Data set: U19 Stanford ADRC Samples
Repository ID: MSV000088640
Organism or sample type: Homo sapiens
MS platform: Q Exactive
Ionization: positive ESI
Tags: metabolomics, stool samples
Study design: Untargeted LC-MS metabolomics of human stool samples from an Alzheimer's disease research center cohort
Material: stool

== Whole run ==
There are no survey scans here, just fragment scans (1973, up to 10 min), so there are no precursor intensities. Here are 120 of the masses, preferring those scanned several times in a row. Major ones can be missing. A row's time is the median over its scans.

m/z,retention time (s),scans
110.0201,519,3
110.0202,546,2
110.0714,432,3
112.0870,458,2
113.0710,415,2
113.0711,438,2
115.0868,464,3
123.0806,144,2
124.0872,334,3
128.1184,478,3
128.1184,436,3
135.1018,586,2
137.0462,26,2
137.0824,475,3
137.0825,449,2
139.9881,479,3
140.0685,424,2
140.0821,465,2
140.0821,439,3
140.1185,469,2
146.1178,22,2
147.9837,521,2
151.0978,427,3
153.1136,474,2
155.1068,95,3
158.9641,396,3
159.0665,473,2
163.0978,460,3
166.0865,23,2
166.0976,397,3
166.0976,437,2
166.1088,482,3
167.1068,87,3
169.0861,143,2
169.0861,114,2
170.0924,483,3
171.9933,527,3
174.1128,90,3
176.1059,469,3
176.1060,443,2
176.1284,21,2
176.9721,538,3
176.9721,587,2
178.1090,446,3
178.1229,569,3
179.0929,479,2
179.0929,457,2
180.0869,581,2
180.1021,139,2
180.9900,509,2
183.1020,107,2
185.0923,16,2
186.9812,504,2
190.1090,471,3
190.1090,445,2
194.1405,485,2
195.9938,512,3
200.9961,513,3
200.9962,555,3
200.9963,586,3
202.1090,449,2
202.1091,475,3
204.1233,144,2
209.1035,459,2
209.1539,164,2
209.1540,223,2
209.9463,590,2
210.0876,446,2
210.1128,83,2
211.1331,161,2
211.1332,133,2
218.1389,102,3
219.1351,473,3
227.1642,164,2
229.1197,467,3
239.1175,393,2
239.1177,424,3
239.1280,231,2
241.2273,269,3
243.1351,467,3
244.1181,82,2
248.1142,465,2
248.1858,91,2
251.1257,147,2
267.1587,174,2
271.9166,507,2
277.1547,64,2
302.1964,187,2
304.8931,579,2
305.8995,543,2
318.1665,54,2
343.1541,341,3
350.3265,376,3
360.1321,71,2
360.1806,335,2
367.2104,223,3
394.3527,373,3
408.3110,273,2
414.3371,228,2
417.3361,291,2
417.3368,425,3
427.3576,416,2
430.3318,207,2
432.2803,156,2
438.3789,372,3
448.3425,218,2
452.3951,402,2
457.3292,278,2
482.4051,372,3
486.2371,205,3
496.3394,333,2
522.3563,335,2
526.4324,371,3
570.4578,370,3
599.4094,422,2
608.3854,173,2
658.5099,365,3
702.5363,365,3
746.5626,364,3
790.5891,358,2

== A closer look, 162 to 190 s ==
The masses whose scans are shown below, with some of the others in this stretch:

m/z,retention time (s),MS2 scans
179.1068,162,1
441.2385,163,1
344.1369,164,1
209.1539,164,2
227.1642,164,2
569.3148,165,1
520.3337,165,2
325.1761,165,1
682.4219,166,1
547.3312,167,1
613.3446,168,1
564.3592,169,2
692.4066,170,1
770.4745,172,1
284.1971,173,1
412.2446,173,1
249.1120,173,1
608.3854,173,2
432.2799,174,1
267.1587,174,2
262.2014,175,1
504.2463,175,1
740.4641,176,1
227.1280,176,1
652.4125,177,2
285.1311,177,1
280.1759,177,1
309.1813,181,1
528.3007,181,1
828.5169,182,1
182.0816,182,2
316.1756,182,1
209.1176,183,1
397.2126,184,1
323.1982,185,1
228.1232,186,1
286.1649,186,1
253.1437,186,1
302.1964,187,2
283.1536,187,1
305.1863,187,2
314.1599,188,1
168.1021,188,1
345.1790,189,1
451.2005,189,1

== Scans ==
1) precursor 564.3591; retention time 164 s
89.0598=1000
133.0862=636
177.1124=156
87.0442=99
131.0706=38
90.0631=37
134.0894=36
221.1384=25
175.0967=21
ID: dodecaethylene glycol, C24H50O13, [M+NH4]+, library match (level 2). SMILES OCCOCCOCCOCCOCCOCCOCCOCCOCCOCCOCCOCCO. Class: Organic oxygen compounds > Organooxygen compounds.
Annotated peaks:
  87.0442: C4H7O2+
  89.0598: C4H9O2+ (piece *CCOCCO)
  131.0706: C6H11O3+
  133.0862: C6H13O3+ (piece *CCOCCOCCO)
  175.0967: C8H15O4+
  177.1124: C8H17O4+ (piece *CCOCCOCCOCCO)
  221.1384: C10H21O5+ (piece *CCOCCOCCOCCOCCO)

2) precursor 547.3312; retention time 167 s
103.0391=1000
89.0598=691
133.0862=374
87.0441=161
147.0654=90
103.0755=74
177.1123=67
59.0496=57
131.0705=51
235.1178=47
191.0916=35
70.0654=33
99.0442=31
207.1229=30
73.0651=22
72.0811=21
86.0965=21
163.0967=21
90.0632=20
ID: Appears at about the same time as scan 1, and together they fit one molecule, C24H50O13, as [M+NH4]+ there and [M+H]+ here. [M+H]+ of C24H50O13, probably dodecaethylene glycol, OCCOCCOCCOCCOCCOCCOCCOCCOCCOCCOCCOCCO. (p = 0.87).
Chance of each structure for C24H50O13 [M+H]+:
  dodecaethylene glycol, OCCOCCOCCOCCOCCOCCOCCOCCOCCOCCOCCOCCO: 0.87
  none of these: 0.13
Annotated peaks:
  59.0496: C3H7O+
  87.0441: C4H7O2+
  89.0598: C4H9O2+ (piece *CCOCCO)
  103.0391: C4H7O3+
  103.0755: C5H11O2+
  131.0705: C6H11O3+
  133.0862: C6H13O3+ (piece *CCOCCOCCO)
  147.0654: C6H11O4+
  177.1123: C8H17O4+ (piece *CCOCCOCCOCCO)
  235.1178: C10H19O6+

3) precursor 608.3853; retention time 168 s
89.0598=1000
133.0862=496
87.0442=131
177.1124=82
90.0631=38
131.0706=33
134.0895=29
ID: Level 3: C26H54O14 | [M+NH4]+ | HO-PEG13-OH or isomer | OCCOCCOCCOCCOCCOCCOCCOCCOCCOCCOCCOCCOCCO.
Annotated peaks:
  87.0442: C4H7O2+
  89.0598: C4H9O2+
  133.0862: C6H13O3+
  177.1124: C8H17O4+

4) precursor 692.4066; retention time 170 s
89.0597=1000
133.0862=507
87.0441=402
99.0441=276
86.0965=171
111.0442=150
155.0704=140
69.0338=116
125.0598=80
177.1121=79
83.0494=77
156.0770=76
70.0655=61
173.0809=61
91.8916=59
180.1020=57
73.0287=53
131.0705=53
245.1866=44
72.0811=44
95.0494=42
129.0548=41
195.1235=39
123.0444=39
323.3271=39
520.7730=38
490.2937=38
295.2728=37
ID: Likely formula C30H58O16 ([M+NH4]+, ion C30H62NO16+). (p = 0.93).
Chance of each structure for C30H58O16 [M+NH4]+:
  OCCOCCOCCOCCOCCOCCOC1COC2C(OCCOCCOCCOCCOCCOCCO)COC12 (in silico): 0.13
  O=C(O)CCCCC(=O)OCCOCCOCCOCCOCCOCCOCCOCCOCCOCCOCCOCCO: 0.05
  O=C(CCCCC(=O)OCCOCCOCCOCCOCCOCCO)OCCOCCOCCOCCOCCOCCO (in silico): 0.03
  none of these: 0.79
Annotated peaks:
  69.0338: C4H5O+
  73.0287: C3H5O2+
  83.0494: C5H7O+
  87.0441: C4H7O2+
  89.0597: C4H9O2+
  95.0494: C6H7O+
  99.0441: C5H7O2+
  111.0442: C6H7O2+
  125.0598: C7H9O2+
  129.0548: C6H9O3+
  131.0705: C6H11O3+
  133.0862: C6H13O3+
  155.0704: C8H11O3+
  173.0809: C8H13O4+
  177.1121: C8H17O4+
  180.1020: C10H14NO2+

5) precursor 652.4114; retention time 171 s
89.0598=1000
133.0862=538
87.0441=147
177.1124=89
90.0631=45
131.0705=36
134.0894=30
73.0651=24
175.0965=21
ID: [M+NH4]+ of C28H58O15. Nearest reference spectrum HO-PEG14-OH, C(COCCO)OCCOCCOCCOCCOCCOCCOCCOCCOCCOCCOCCOCCO; the fit is partial, so an isomer is as likely.
Annotated peaks:
  73.0651: C4H9O+
  87.0441: C4H7O2+
  89.0598: C4H9O2+
  131.0705: C6H11O3+
  133.0862: C6H13O3+
  175.0965: C8H15O4+
  177.1124: C8H17O4+

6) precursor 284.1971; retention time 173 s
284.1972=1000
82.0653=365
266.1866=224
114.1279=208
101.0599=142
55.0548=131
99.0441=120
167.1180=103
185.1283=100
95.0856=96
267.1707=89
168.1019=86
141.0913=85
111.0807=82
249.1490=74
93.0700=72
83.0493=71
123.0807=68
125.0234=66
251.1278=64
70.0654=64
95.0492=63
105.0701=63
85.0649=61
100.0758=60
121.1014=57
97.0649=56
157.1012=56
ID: Likely formula C14H25N3O3 ([M+H]+, ion C14H26N3O3+). (p = 0.74).
Annotated peaks:
  55.0548: C4H7+
  70.0654: C4H8N+
  82.0653: C5H8N+
  83.0493: C5H7O+
  85.0649: C5H9O+
  93.0700: C7H9+
  95.0492: C6H7O+
  95.0856: C7H11+
  97.0649: C6H9O+
  99.0441: C5H7O2+
  100.0758: C5H10NO+
  101.0599: C5H9O2+
  105.0701: C8H9+
  111.0807: C7H11O+
  114.1279: C7H16N+
  121.1014: C9H13+
  123.0807: C8H11O+
  125.0234: C6H5O3+
  141.0913: C8H13O2+
  157.1012: C12H13+
  167.1180: C9H15N2O+
  168.1019: C9H14NO2+
  185.1283: C9H17N2O2+ loss of C5H9NO
  266.1866: C14H24N3O2+ loss of H2O
  267.1707: C14H23N2O3+ loss of NH3
  284.1972: precursor

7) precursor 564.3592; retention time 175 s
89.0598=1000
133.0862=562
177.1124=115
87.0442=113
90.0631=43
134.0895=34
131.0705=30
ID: [M+NH4]+, C24H50O13, OCCOCCOCCOCCOCCOCCOCCOCCOCCOCCOCCOCCO, dodecaethylene glycol [level 2]. (Organic oxygen compounds > Organooxygen compounds).
Annotated peaks:
  87.0442: C4H7O2+
  89.0598: C4H9O2+ (piece *CCOCCO)
  131.0705: C6H11O3+
  133.0862: C6H13O3+ (piece *CCOCCOCCO)
  177.1124: C8H17O4+ (piece *CCOCCOCCOCCO)

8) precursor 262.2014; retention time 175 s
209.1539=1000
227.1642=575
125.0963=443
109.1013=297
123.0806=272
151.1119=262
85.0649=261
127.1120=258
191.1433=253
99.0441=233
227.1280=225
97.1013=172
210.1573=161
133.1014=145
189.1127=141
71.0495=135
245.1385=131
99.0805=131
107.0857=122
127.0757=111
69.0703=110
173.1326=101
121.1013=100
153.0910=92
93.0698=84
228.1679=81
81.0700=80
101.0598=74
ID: Likely formula C13H24O4 ([M+NH4]+, ion C13H28NO4+). (p = 0.95).
Chance of each structure for C13H24O4 [M+NH4]+:
  CC(=O)CCC(O)C1(C)CCC(C(C)(C)O)O1: 0.11
  none of these: 0.89
Annotated peaks:
  69.0703: C5H9+
  71.0495: C4H7O+
  81.0700: C6H9+
  85.0649: C5H9O+
  93.0698: C7H9+
  97.1013: C7H13+
  99.0441: C5H7O2+
  99.0805: C6H11O+
  101.0598: C5H9O2+
  107.0857: C8H11+
  109.1013: C8H13+
  121.1013: C9H13+
  123.0806: C8H11O+
  125.0963: C8H13O+
  127.0757: C7H11O2+
  127.1120: C8H15O+
  133.1014: C10H13+
  151.1119: C10H15O+
  173.1326: C13H17+
  189.1127: C9H17O4+ loss of C4H11N
  191.1433: C13H19O+
  209.1539: C13H21O2+ loss of 2 H2O + NH3
  227.1642: C13H23O3+ loss of H2O + NH3

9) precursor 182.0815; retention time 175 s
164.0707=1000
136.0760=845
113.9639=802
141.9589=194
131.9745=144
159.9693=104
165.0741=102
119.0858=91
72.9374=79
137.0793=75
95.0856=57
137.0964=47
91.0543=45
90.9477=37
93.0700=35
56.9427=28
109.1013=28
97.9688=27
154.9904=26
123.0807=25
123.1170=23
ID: Likely formula C9H11NO3 ([M+H]+, ion C9H12NO3+). (p = 0.90).
Annotated peaks:
  91.0543: C7H7+ loss of C2H5NO3
  95.0856: C7H11+ loss of C2HNO3
  136.0760: C8H10NO+ loss of CH2O2
  164.0707: C9H10NO2+ loss of H2O

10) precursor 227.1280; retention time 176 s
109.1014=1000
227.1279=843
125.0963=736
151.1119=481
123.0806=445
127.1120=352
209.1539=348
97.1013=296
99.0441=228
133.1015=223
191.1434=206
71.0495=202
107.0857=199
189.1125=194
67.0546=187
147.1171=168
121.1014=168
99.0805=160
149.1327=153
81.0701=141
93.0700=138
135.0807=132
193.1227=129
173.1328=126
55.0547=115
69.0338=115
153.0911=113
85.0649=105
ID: Ion formula C12H19O4+; adduct and structure open. (p = 1.00).
Annotated peaks:
  55.0547: C4H7+
  67.0546: C5H7+
  69.0338: C4H5O+
  71.0495: C4H7O+
  81.0701: C6H9+
  85.0649: C5H9O+
  93.0700: C7H9+
  97.1013: C7H13+
  99.0441: C5H7O2+
  99.0805: C6H11O+
  107.0857: C8H11+
  109.1014: C8H13+
  121.1014: C9H13+
  123.0806: C8H11O+
  125.0963: C8H13O+
  127.1120: C8H15O+
  133.1015: C10H13+ loss of C2H6O4
  135.0807: C9H11O+ loss of C3H8O3
  147.1171: C11H15+ loss of CH4O4
  149.1327: C11H17+ loss of CH2O4
  151.1119: C10H15O+ loss of C2H4O3
  153.0911: C9H13O2+ loss of C3H6O2
  189.1125: C9H17O4+ loss of C3H2
  227.1279: precursor

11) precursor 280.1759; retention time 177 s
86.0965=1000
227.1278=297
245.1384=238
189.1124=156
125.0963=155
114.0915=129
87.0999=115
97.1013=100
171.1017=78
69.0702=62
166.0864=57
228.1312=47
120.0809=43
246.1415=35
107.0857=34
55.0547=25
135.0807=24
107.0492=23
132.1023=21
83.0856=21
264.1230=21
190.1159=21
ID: Ion formula C12H26NO6+; adduct and structure open. (p = 1.00).
Annotated peaks:
  69.0702: C5H9+
  97.1013: C7H13+
  125.0963: C8H13O+
  166.0864: C9H12NO2+
  171.1017: C9H15O3+
  189.1124: C9H17O4+ loss of C3H9NO2
  227.1278: C12H19O4+ loss of 2 H2O + NH3
  245.1384: C12H21O5+ loss of H2O + NH3

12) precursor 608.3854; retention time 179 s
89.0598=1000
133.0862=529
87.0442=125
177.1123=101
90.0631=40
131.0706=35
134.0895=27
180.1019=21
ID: [M+NH4]+ of C26H54O14. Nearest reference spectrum HO-PEG13-OH, OCCOCCOCCOCCOCCOCCOCCOCCOCCOCCOCCOCCOCCO; the fit is partial, so an isomer is as likely.
Annotated peaks:
  87.0442: C4H7O2+
  89.0598: C4H9O2+
  133.0862: C6H13O3+
  177.1123: C8H17O4+

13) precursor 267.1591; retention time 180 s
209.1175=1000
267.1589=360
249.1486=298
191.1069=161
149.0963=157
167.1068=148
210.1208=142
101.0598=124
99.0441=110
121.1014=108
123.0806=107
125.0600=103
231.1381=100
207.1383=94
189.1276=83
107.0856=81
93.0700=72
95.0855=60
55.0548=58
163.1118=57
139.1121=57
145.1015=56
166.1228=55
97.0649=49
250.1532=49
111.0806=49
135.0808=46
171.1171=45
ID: Ion formula C15H23O4+; adduct and structure open. (p = 1.00).
Annotated peaks:
  55.0548: C4H7+
  93.0700: C7H9+
  95.0855: C7H11+
  97.0649: C6H9O+
  99.0441: C5H7O2+
  101.0598: C5H9O2+
  107.0856: C8H11+
  111.0806: C7H11O+
  121.1014: C9H13+
  123.0806: C8H11O+
  125.0600: C7H9O2+
  135.0808: C9H11O+
  139.1121: C9H15O+
  145.1015: C11H13+
  149.0963: C10H13O+
  163.1118: C11H15O+
  167.1068: C10H15O2+
  171.1171: C13H15+
  189.1276: C13H17O+ loss of C2H6O3
  191.1069: C12H15O2+ loss of C3H8O2
  207.1383: C13H19O2+ loss of C2H4O2
  209.1175: C12H17O3+ loss of C3H6O
  231.1381: C15H19O2+ loss of 2 H2O
  249.1486: C15H21O3+ loss of H2O
  267.1589: precursor

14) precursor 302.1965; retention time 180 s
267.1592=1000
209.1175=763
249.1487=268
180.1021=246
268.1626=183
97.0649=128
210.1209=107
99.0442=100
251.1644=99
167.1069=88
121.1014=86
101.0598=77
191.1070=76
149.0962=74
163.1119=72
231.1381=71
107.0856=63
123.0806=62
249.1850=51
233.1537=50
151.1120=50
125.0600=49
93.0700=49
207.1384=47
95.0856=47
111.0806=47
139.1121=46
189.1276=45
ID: Likely formula C15H24O5 ([M+NH4]+, ion C15H28NO5+). (p = 0.98).
Annotated peaks:
  93.0700: C7H9+
  95.0856: C7H11+
  97.0649: C6H9O+
  99.0442: C5H7O2+
  101.0598: C5H9O2+
  107.0856: C8H11+
  111.0806: C7H11O+
  121.1014: C9H13+
  123.0806: C8H11O+
  125.0600: C7H9O2+
  139.1121: C9H15O+
  149.0962: C10H13O+
  151.1120: C10H15O+
  163.1119: C11H15O+
  167.1069: C10H15O2+
  189.1276: C13H17O+
  191.1070: C12H15O2+
  207.1384: C13H19O2+
  209.1175: C12H17O3+
  231.1381: C15H19O2+
  249.1487: C15H21O3+ loss of 2 H2O + NH3
  267.1592: C15H23O4+ loss of H2O + NH3

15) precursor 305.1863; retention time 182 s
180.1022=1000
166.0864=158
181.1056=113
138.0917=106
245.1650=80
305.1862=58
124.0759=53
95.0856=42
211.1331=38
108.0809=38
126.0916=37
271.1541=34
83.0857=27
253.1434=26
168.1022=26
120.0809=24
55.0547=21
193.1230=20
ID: Ion formula C17H25N2O3+; adduct and structure open. (p = 0.98).
Annotated peaks:
  95.0856: C7H11+
  124.0759: C7H10NO+
  138.0917: C8H12NO+
  166.0864: C9H12NO2+
  180.1022: C10H14NO2+
  245.1650: C15H21N2O+ loss of C2H4O2
  305.1862: precursor

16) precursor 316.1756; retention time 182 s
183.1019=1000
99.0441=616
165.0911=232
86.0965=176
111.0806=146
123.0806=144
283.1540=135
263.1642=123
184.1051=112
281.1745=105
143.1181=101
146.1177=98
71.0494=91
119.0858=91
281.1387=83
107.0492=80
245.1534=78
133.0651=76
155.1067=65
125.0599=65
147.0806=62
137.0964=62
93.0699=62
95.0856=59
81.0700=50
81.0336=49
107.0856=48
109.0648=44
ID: Likely formula C15H22O6 ([M+NH4]+, ion C15H26NO6+). (p = 0.98).
Annotated peaks:
  71.0494: C4H7O+
  81.0336: C5H5O+
  81.0700: C6H9+
  93.0699: C7H9+
  95.0856: C7H11+
  99.0441: C5H7O2+
  107.0492: C7H7O+
  107.0856: C8H11+
  109.0648: C7H9O+
  111.0806: C7H11O+
  119.0858: C9H11+
  123.0806: C8H11O+
  125.0599: C7H9O2+
  133.0651: C9H9O+
  137.0964: C9H13O+
  147.0806: C10H11O+
  155.1067: C9H15O2+
  165.0911: C10H13O2+
  183.1019: C10H15O3+
  281.1387: C15H21O5+ loss of H2O + NH3

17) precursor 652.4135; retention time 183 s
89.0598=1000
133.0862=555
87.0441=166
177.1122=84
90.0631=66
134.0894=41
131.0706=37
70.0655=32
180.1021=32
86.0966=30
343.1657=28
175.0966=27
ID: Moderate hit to HO-PEG14-OH, OCCOCCOCCOCCOCCOCCOCCOCCOCCOCCOCCOCCOCCOCCO; C28H58O15 as [M+NH4]+. The formula is firmer than the structure.
Annotated peaks:
  87.0441: C4H7O2+
  89.0598: C4H9O2+
  131.0706: C6H11O3+
  133.0862: C6H13O3+
  175.0966: C8H15O4+
  177.1122: C8H17O4+

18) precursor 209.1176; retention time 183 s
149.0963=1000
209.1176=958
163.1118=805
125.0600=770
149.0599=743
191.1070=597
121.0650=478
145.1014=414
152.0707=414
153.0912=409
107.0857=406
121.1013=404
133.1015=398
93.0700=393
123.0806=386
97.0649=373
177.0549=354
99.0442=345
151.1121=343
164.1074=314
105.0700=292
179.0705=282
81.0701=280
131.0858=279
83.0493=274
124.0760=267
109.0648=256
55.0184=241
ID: Ion formula C12H17O3+; adduct and structure open. (p = 0.99).
Annotated peaks:
  55.0184: C3H3O+
  81.0701: C6H9+
  83.0493: C5H7O+
  93.0700: C7H9+
  97.0649: C6H9O+
  99.0442: C5H7O2+
  105.0700: C8H9+
  107.0857: C8H11+
  109.0648: C7H9O+
  121.0650: C8H9O+ loss of C4H8O2
  121.1013: C9H13+ loss of C3H4O3
  123.0806: C8H11O+ loss of C4H6O2
  125.0600: C7H9O2+ loss of C5H8O
  131.0858: C10H11+ loss of C2H6O3
  133.1015: C10H13+ loss of C2H4O3
  145.1014: C11H13+ loss of CH2O2 + H2O
  149.0599: C9H9O2+ loss of C3H8O
  149.0963: C10H13O+ loss of C2H4O2
  151.1121: C10H15O+ loss of C2H2O2
  153.0912: C9H13O2+ loss of C3H4O
  163.1118: C11H15O+ loss of CH2O2
  179.0705: C10H11O3+ loss of C2H6
  191.1070: C12H15O2+ loss of H2O
  209.1176: precursor

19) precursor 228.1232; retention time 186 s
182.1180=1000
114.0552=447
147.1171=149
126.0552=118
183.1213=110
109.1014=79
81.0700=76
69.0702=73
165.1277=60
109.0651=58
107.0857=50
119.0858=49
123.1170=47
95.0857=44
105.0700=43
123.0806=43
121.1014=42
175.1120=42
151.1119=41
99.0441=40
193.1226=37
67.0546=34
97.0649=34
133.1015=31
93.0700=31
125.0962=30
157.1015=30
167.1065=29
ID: Likely formula C11H17NO4 ([M+H]+, ion C11H18NO4+). (p = 0.96). Likely class: Carboxylic acids and derivatives.
Chance of each structure for C11H17NO4 [M+H]+:
  CCC(C)C(C(=O)O)N1C(=O)CC(C)C1=O: 0.20
  none of these: 0.80
Annotated peaks:
  69.0702: C5H9+
  81.0700: C6H9+
  95.0857: C7H11+
  99.0441: C5H7O2+
  105.0700: C8H9+
  107.0857: C8H11+
  109.0651: C7H9O+
  109.1014: C8H13+
  114.0552: C5H8NO2+
  119.0858: C9H11+
  121.1014: C9H13+
  123.0806: C8H11O+
  123.1170: C9H15+
  126.0552: C6H8NO2+
  151.1119: C10H15O+ loss of CH3NO3
  182.1180: C10H16NO2+ loss of CH2O2

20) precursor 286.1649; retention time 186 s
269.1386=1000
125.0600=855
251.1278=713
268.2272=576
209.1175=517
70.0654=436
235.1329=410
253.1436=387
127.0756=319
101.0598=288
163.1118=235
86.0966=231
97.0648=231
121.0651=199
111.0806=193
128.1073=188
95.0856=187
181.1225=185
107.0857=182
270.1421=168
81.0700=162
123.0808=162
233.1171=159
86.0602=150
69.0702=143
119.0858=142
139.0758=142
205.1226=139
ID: Ion formula C14H24NO5+; adduct and structure open. (p = 1.00).
Annotated peaks:
  69.0702: C5H9+
  81.0700: C6H9+
  95.0856: C7H11+
  97.0648: C6H9O+
  101.0598: C5H9O2+
  107.0857: C8H11+
  111.0806: C7H11O+
  119.0858: C9H11+
  121.0651: C8H9O+
  123.0808: C8H11O+
  125.0600: C7H9O2+
  127.0756: C7H11O2+
  139.0758: C8H11O2+
  163.1118: C11H15O+
  181.1225: C11H17O2+
  205.1226: C13H17O2+
  209.1175: C12H17O3+ loss of C2H7NO2
  233.1171: C14H17O3+ loss of 2 H2O + NH3
  251.1278: C14H19O4+ loss of H2O + NH3
  269.1386: C14H21O5+ loss of NH3

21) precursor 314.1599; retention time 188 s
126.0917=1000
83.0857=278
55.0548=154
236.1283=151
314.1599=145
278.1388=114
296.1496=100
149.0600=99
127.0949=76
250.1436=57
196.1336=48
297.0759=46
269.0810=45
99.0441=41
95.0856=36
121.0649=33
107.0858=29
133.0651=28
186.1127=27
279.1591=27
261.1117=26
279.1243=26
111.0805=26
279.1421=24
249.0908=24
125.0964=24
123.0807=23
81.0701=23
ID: Likely formula C15H23NO6 ([M+H]+, ion C15H24NO6+). (p = 0.78).
Annotated peaks:
  55.0548: C4H7+
  83.0857: C6H11+
  99.0441: C5H7O2+
  126.0917: C7H12NO+
  149.0600: C9H9O2+
  196.1336: C11H18NO2+
  236.1283: C13H18NO3+ loss of C2H6O3
  250.1436: C14H20NO3+ loss of CH2O2 + H2O
  278.1388: C15H20NO4+ loss of 2 H2O
  296.1496: C15H22NO5+ loss of H2O
  314.1599: precursor

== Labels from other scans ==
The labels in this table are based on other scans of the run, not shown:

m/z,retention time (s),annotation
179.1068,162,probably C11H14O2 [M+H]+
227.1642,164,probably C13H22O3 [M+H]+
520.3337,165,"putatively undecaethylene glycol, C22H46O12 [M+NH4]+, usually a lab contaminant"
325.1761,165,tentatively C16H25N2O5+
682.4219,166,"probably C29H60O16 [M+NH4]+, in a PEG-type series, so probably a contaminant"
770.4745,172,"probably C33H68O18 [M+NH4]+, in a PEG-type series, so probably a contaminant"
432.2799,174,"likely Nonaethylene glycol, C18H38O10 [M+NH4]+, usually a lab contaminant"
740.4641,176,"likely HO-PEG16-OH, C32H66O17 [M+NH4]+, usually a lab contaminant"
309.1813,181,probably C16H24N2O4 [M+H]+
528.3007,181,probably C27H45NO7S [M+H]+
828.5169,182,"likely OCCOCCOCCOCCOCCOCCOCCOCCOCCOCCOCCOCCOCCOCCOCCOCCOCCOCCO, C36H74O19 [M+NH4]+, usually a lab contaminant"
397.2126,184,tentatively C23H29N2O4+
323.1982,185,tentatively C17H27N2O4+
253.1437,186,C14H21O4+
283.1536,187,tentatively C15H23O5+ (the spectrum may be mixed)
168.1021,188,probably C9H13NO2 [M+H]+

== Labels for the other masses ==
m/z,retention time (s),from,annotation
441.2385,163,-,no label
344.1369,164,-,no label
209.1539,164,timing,probably [M+H-H2O]+ of the molecule that gives 227.1642 (C13H22O3)
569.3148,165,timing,"probably [M+Na]+ of the molecule that gives 547.3312 (likely dodecaethylene glycol), usually a lab contaminant"
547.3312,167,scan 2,"likely dodecaethylene glycol, C24H50O13 [M+H]+, usually a lab contaminant"
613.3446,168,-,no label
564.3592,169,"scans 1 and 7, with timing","probably [M+NH4]+ of the molecule that gives 547.3312 (likely dodecaethylene glycol), usually a lab contaminant"
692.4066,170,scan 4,probably C30H58O16 [M+NH4]+
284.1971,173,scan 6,probably C14H25N3O3 [M+H]+
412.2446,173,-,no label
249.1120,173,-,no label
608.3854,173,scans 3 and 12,"tentatively HO-PEG13-OH or an isomer, C26H54O14 [M+NH4]+, usually a lab contaminant"
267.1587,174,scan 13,C15H23O4+
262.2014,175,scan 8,probably C13H24O4 [M+NH4]+
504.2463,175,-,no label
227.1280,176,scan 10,C12H19O4+
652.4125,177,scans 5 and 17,"tentatively HO-PEG14-OH or an isomer, C28H58O15 [M+NH4]+, usually a lab contaminant"
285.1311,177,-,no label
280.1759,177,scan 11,C12H26NO6+
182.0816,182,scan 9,probably C9H11NO3 [M+H]+
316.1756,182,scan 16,probably C15H22O6 [M+NH4]+
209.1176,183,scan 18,C12H17O3+
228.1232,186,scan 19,probably C11H17NO4 [M+H]+
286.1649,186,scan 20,C14H24NO5+
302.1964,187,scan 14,probably C15H24O5 [M+NH4]+
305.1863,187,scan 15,C17H25N2O3+
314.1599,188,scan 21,probably C15H23NO6 [M+H]+
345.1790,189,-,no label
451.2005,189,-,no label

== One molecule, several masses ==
- At 164 s, 2 masses probably come from one molecule, C13H22O3: 227.1642 [M+H]+ and 209.1539 [M+H-H2O]+.
- At 167 s, 3 masses probably come from one molecule, likely dodecaethylene glycol (C24H50O13), usually a lab contaminant: 547.3312 [M+H]+, 569.3148 [M+Na]+ and 564.3592 [M+NH4]+.